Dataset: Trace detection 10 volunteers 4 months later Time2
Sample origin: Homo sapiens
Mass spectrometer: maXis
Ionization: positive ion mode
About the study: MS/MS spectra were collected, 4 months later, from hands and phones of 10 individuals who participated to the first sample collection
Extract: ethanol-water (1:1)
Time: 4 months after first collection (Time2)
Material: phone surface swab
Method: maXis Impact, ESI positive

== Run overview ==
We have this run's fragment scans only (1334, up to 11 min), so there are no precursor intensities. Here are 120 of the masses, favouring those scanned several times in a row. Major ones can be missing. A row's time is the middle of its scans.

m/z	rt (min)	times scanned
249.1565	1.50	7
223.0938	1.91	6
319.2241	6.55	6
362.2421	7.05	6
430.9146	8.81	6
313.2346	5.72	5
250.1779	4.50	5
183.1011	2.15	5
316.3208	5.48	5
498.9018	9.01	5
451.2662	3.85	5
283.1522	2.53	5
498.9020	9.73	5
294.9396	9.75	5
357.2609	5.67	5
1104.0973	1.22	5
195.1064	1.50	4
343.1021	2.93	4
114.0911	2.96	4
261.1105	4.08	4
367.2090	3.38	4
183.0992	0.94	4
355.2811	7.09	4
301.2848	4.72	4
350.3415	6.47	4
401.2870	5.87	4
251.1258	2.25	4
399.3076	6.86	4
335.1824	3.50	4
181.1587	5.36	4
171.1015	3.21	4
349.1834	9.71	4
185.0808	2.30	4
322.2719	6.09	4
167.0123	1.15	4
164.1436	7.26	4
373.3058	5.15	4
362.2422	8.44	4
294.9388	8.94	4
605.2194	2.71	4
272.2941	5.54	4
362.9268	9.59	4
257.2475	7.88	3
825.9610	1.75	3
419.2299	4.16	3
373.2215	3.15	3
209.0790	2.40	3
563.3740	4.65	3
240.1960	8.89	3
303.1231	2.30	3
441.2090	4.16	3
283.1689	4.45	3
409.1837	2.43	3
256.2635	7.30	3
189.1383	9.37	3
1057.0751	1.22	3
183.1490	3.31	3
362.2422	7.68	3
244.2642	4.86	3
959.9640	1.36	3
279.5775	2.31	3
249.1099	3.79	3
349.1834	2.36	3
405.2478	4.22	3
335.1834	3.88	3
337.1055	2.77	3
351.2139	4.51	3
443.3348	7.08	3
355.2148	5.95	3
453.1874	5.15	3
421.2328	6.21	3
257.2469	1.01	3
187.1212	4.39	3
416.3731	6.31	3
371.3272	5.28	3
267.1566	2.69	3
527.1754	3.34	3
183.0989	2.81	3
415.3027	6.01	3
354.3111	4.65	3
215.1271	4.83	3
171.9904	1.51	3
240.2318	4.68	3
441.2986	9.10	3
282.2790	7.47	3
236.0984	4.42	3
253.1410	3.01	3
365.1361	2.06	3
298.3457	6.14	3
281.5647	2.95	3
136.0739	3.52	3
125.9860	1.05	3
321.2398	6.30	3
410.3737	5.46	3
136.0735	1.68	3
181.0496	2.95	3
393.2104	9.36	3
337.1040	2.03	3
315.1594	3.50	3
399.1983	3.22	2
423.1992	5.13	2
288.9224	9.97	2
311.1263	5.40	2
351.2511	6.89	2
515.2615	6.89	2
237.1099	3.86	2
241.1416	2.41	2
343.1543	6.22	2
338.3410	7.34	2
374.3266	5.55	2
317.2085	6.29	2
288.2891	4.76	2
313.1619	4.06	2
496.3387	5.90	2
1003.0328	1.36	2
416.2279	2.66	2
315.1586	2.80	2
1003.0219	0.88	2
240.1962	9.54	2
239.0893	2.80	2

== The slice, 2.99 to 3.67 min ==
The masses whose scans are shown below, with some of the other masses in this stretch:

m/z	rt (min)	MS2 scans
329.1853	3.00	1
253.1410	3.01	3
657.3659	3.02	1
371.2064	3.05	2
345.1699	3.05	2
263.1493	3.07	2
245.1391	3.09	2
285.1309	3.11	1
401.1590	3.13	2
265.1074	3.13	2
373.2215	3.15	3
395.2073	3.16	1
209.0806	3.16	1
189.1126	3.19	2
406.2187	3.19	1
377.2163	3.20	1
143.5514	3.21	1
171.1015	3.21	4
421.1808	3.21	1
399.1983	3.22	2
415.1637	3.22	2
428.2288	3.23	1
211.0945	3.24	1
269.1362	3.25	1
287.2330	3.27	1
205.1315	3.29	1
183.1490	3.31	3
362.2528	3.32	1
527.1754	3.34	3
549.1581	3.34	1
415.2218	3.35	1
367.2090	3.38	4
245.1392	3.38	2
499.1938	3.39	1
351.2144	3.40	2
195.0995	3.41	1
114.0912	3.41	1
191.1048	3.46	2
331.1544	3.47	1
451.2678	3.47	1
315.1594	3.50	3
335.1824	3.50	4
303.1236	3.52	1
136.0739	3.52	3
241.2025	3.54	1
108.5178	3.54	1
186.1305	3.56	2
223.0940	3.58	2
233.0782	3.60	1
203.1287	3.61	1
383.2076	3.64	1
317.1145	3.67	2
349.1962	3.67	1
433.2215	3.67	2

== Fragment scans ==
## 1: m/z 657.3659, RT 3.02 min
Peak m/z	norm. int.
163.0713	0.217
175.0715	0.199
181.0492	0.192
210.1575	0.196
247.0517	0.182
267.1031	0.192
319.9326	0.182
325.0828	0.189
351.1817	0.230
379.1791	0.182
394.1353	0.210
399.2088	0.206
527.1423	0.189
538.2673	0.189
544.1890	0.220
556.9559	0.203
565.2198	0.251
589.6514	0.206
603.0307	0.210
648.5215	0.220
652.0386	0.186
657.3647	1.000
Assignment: Tentative composition C28H58NaO15+. Another ion of the same compound would help confirm this.

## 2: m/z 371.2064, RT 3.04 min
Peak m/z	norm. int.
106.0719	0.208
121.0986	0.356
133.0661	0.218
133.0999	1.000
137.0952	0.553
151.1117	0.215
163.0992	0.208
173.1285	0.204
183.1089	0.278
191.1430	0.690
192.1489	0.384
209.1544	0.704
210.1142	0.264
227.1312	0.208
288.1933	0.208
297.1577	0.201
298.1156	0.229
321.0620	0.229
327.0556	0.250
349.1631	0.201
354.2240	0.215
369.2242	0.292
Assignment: Precursor loses C6H10O5 to 209.1544, C6H12O6 to 191.1430. Assigned product ions: 209.1544 C13H21O2+, 191.1430 C13H19O+, 137.0952 C9H13O+, 133.0999 C10H13+. Tentative composition C19H31O7+. Some main peaks are unassigned, so the spectrum may be mixed.

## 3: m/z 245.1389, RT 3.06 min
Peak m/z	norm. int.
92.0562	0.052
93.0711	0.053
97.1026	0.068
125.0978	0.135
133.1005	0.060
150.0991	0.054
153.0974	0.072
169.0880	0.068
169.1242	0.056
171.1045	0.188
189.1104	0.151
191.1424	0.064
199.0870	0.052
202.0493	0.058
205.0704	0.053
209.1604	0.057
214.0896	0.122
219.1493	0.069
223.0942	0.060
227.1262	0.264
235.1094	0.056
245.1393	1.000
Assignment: Tentative composition C12H21O5+. This scan alone may not settle the call.

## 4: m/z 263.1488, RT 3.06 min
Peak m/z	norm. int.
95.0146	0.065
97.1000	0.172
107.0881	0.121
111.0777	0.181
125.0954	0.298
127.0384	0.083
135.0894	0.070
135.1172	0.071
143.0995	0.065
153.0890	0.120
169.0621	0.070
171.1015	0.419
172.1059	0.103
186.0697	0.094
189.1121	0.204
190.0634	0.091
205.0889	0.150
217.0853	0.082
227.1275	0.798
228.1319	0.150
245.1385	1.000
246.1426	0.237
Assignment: Peaks explained: 245.1385 C12H21O5+, 227.1275 C12H19O4+. Ion C12H23O6+, likely [M+H]+ of C12H22O6; structure open. Confidence 0.92.

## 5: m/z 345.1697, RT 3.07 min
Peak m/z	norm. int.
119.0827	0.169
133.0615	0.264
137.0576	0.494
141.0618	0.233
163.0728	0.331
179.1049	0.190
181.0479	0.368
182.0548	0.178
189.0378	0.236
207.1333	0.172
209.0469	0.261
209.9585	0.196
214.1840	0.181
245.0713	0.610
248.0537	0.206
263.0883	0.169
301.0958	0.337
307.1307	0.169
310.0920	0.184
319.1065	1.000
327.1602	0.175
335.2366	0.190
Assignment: Precursor loses H2O to 327.1602. Tentative composition C20H25O5+. This scan alone may not settle the call. Some main peaks are unassigned, so the spectrum may be mixed.

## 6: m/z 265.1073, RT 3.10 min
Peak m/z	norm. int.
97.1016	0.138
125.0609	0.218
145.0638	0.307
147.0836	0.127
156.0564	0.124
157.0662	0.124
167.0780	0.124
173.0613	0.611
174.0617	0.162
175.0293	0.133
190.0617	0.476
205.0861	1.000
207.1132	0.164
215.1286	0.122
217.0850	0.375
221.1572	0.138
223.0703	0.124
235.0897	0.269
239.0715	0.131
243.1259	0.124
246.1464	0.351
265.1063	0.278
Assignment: Precursor loses C2H4O2 to 205.0861. Tentative composition C14H17O5+. Confidence 0.62.

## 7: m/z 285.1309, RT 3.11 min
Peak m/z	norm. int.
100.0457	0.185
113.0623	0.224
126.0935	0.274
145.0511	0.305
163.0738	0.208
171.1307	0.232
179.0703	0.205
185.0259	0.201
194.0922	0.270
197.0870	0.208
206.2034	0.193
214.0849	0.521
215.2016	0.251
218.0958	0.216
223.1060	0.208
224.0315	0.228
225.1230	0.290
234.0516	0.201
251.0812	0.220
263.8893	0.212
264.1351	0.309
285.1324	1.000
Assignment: Comes out with scan 4, and the two masses fit one molecule, C12H22O6, as [M+H]+ there and [M+Na]+ here. The ion is then C12H22NaO6+.

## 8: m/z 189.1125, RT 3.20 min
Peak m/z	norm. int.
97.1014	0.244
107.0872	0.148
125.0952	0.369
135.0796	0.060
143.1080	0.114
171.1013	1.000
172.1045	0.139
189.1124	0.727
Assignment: Precursor loses H2O to 171.1013, CH2O2 to 143.1080. Assigned ions: 171.1013 C9H15O3+, 143.1080 C8H15O2+, 135.0796 C9H11O+, 125.0952 C8H13O+, 107.0872 C8H11+, 97.1014 C7H13+. Tentatively Azelaic acid, O=C(O)CCCCCCCC(=O)O or a related isomer (C9H16O4, [M+H]+). Confidence 0.65. Likely class: Fatty Acyls.
Chance of each structure for C9H16O4 [M+H]+:
  Azelaic acid, O=C(O)CCCCCCCC(=O)O 0.34
  not listed 0.66

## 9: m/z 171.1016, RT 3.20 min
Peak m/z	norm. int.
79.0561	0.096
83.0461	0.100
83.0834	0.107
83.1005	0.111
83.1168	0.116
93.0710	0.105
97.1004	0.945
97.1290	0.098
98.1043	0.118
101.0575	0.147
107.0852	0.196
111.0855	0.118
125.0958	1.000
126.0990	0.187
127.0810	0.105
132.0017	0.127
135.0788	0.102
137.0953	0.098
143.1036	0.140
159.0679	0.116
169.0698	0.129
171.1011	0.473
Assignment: Elutes with scan 8, and together they fit one molecule, C9H16O4, as [M+H]+ there and [M+H-H2O]+ here. The ion is then C9H15O3+.

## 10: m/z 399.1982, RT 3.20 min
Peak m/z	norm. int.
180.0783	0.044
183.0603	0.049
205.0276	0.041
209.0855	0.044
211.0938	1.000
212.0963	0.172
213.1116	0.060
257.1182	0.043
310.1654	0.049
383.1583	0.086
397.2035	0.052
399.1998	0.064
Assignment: Comes out with scan 8, and together they fit one molecule, C9H16O4, as [M+H]+ there and [2M+Na]+ here. That would make the ion C18H32NaO8+.

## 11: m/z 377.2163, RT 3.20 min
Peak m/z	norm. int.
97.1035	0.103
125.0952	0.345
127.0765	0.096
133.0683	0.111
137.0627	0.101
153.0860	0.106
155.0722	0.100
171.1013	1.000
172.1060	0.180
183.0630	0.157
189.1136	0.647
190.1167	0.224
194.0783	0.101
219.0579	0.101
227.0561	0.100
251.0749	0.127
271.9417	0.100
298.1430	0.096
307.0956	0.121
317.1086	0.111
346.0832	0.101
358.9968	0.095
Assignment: Comes out with scan 8, and the two masses fit one molecule, C9H16O4, as [M+H]+ there and [2M+H]+ here. The ion is then C18H33O8+.

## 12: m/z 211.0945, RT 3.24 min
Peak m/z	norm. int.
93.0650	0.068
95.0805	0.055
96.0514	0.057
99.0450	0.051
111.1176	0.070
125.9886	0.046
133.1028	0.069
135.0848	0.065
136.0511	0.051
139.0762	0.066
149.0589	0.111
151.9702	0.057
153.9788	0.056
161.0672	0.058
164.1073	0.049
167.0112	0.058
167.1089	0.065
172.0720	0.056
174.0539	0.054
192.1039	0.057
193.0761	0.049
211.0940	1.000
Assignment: Comes out with scan 8, and the two masses fit one molecule, C9H16O4, as [M+H]+ there and [M+Na]+ here. Without that clue: The ion is C11H15O4+. This scan alone may not settle the call.

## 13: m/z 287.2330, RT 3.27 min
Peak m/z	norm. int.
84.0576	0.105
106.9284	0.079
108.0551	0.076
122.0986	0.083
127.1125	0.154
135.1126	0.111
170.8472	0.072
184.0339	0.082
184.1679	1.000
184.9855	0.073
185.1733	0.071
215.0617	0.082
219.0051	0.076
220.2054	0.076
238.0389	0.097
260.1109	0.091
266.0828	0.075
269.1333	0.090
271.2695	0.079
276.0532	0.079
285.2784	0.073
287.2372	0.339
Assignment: Peaks explained: 184.1679 C11H22NO+, 135.1126 C5H15N2O2+, 127.1125 C8H15O+. Tentative composition C15H31N2O3+. Confidence 0.59.
Chance of each structure for C15H30N2O3 [M+H]+:
  carboxymethyl-dimethyl-[3-(octanoylamino)propyl]azanium, CCCCCCCC(=O)NCCC[N+](C)(C)CC(=O)[O-] 0.20
  not listed 0.80

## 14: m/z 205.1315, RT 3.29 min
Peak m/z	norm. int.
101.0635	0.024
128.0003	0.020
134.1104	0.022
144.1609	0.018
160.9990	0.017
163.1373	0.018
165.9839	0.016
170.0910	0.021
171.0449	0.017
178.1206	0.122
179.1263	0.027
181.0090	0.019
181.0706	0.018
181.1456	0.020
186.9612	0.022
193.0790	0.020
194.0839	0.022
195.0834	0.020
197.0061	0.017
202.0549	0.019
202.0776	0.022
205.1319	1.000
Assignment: Precursor loses HCN to 178.1206. Tentative composition C10H18N2NaO+. Another ion of the same compound would help confirm this.

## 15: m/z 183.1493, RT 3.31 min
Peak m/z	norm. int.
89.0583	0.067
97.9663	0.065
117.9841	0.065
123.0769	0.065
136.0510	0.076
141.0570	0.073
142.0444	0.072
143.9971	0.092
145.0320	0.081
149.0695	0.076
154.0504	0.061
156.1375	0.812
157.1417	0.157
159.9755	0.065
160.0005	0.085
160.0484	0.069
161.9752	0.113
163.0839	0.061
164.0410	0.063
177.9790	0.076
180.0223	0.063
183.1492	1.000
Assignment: Ion C10H19N2O+, likely [M+H]+ of C10H18N2O; structure open. This scan alone may not settle the call. Confidence 0.75.

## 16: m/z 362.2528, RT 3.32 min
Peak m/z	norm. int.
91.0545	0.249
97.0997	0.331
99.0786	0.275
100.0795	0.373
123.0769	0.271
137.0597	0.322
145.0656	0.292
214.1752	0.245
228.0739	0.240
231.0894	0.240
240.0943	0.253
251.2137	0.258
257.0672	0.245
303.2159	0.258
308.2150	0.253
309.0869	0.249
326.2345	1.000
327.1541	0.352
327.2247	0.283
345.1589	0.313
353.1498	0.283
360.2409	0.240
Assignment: Precursor loses 2 H2O to 326.2345. The ion is C18H36NO6+. This scan alone may not settle the call. Some main peaks are unassigned, so the spectrum may be mixed.

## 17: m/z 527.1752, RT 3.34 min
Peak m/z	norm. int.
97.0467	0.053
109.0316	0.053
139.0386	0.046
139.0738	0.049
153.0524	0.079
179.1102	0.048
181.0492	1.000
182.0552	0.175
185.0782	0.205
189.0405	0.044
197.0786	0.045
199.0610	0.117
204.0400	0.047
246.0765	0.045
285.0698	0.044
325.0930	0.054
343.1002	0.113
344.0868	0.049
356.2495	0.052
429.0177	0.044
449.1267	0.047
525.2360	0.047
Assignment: Fragment formulas: 199.0610 C9H11O5+, 181.0492 C9H9O4+. Ion C24H31O13+, likely [M+H]+ of C24H30O13; structure open. Confidence 0.84.
Chance of each structure for C24H30O13 [M+H]+:
  COc1cc(C(=O)OCC2OC(Oc3cc(OC)c(OC)c(OC)c3)C(O)C(O)C2O)cc(OC)c1O 0.20
  COc1cc(OC)c(OC2OC(COC(=O)c3cc(OC)c(O)c(OC)c3)C(O)C(O)C2O)c(OC)c1 (in silico) 0.03
  not listed 0.77

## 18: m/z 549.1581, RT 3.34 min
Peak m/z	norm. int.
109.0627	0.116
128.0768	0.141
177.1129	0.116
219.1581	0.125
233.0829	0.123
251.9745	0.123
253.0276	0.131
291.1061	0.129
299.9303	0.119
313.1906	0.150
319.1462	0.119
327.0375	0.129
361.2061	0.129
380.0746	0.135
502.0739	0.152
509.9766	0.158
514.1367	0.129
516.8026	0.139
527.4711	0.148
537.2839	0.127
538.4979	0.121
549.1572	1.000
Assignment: Elutes with scan 17, and together they fit one molecule, C24H30O13, as [M+H]+ there and [M+Na]+ here. That would make the ion C24H30NaO13+.

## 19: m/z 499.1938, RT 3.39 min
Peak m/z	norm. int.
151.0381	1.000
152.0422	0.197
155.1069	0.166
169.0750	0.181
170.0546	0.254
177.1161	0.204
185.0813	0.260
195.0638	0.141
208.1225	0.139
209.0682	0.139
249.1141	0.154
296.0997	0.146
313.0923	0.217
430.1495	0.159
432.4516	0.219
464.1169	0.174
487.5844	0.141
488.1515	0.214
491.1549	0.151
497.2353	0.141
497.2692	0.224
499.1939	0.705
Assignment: Ion C25H32NaO9+, likely [M+Na]+ of C25H32O9; structure open. Another ion of the same compound would help confirm this. Confidence 0.83.

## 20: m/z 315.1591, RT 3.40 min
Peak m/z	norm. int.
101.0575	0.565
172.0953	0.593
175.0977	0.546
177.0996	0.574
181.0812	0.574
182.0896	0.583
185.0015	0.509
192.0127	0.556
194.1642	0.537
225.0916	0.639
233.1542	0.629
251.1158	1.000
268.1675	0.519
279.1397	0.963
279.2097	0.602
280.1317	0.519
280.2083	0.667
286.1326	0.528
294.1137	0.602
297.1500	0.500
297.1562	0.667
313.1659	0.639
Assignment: Precursor loses H2O to 297.1500, 2 H2O to 279.1397. Tentative composition C19H23O4+. This scan alone may not settle the call. Some main peaks are unassigned, so the spectrum may be mixed.

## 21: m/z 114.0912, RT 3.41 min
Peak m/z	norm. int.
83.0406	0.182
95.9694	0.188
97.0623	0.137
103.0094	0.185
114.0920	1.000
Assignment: Tentative composition C6H12NO+.

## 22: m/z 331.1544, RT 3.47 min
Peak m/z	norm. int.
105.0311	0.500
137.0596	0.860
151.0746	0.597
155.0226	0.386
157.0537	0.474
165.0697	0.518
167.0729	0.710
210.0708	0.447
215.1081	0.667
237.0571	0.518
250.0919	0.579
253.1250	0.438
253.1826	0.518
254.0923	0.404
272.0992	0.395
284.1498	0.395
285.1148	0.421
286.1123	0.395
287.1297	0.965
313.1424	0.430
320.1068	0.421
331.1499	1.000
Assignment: Precursor loses C2H6O to 285.1148. Assigned product ions: 287.1297 C17H19O4+, 137.0596 C8H9O2+. Tentative composition C19H23O5+. Some main peaks are unassigned, so the spectrum may be mixed.

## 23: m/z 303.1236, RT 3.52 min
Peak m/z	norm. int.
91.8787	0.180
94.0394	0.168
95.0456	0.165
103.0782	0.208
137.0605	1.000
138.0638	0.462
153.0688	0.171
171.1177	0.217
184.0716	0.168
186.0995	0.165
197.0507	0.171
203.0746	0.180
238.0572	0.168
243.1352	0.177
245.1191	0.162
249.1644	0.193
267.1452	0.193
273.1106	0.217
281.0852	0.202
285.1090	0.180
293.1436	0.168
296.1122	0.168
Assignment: Tentative composition C17H19O5+. Some main peaks are unassigned, so the spectrum may be mixed.

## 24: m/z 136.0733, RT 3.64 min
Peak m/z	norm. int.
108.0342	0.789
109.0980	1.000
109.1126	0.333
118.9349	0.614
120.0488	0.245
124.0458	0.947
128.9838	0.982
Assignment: Tentative composition C6H11NNaO+. Another ion of the same compound would help confirm this.

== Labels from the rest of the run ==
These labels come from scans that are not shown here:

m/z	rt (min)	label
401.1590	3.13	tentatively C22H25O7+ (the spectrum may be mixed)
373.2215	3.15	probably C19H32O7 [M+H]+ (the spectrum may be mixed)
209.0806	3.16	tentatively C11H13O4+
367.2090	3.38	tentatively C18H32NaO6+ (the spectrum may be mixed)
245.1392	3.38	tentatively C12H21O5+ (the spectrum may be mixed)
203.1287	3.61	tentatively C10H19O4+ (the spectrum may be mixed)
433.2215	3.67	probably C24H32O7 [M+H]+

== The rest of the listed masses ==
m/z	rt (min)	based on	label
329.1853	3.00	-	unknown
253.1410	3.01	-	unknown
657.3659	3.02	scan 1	tentatively C28H58NaO15+
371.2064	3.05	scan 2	tentatively C19H31O7+ (the spectrum may be mixed)
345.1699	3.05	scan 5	tentatively C20H25O5+ (the spectrum may be mixed)
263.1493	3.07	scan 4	probably C12H22O6 [M+H]+
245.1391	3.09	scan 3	tentatively C12H21O5+
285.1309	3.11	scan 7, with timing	probably [M+Na]+ of the molecule that gives 263.1493 (C12H22O6)
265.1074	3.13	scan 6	tentatively C14H17O5+
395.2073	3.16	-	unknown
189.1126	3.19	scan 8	tentatively Azelaic acid or an isomer, C9H16O4 [M+H]+
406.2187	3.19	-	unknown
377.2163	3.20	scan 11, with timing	probably [2M+H]+ of the molecule that gives 189.1126 (tentatively Azelaic acid or an isomer)
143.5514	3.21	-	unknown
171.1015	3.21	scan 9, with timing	probably [M+H-H2O]+ of the molecule that gives 189.1126 (tentatively Azelaic acid or an isomer)
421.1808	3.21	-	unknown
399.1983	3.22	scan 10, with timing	probably [2M+Na]+ of the molecule that gives 189.1126 (tentatively Azelaic acid or an isomer)
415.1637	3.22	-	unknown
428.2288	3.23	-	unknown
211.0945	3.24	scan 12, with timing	probably C11H15O4+, though it may just be [M+Na]+ of the molecule that gives 189.1126 (tentatively Azelaic acid or an isomer)
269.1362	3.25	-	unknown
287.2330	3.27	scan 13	tentatively C15H31N2O3+
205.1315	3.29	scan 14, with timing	probably [M+Na]+ of the molecule that gives 183.1490 (C10H18N2O)
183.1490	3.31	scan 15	probably C10H18N2O [M+H]+
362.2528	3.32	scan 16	probably C18H36NO6+ (the spectrum may be mixed)
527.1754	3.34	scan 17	probably C24H30O13 [M+H]+
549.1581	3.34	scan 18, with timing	probably [M+Na]+ of the molecule that gives 527.1754 (C24H30O13)
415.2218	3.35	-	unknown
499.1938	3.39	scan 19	probably C25H32O9 [M+Na]+
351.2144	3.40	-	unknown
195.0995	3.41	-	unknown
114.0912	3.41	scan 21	tentatively C6H12NO+
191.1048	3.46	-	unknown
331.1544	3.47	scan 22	tentatively C19H23O5+ (the spectrum may be mixed)
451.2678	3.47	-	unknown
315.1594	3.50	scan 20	tentatively C19H23O4+ (the spectrum may be mixed)
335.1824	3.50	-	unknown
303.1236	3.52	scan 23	tentatively C17H19O5+ (the spectrum may be mixed)
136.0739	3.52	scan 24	tentatively C6H11NNaO+
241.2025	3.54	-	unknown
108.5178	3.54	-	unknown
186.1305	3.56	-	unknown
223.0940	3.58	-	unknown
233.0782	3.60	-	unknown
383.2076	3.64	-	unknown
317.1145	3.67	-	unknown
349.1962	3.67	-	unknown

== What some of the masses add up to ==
- At 3.07 min, 2 masses probably come from one molecule, C12H22O6: 263.1493 [M+H]+ and 285.1309 [M+Na]+.
- At 3.19 min, 4 masses probably come from one molecule, tentatively Azelaic acid or an isomer (C9H16O4): 189.1126 [M+H]+, 171.1015 [M+H-H2O]+, 377.2163 [2M+H]+ and 399.1983 [2M+Na]+.
- At 3.31 min, 2 masses probably come from one molecule, C10H18N2O: 183.1490 [M+H]+ and 205.1315 [M+Na]+.
- At 3.34 min, 2 masses probably come from one molecule, C24H30O13: 527.1754 [M+H]+ and 549.1581 [M+Na]+.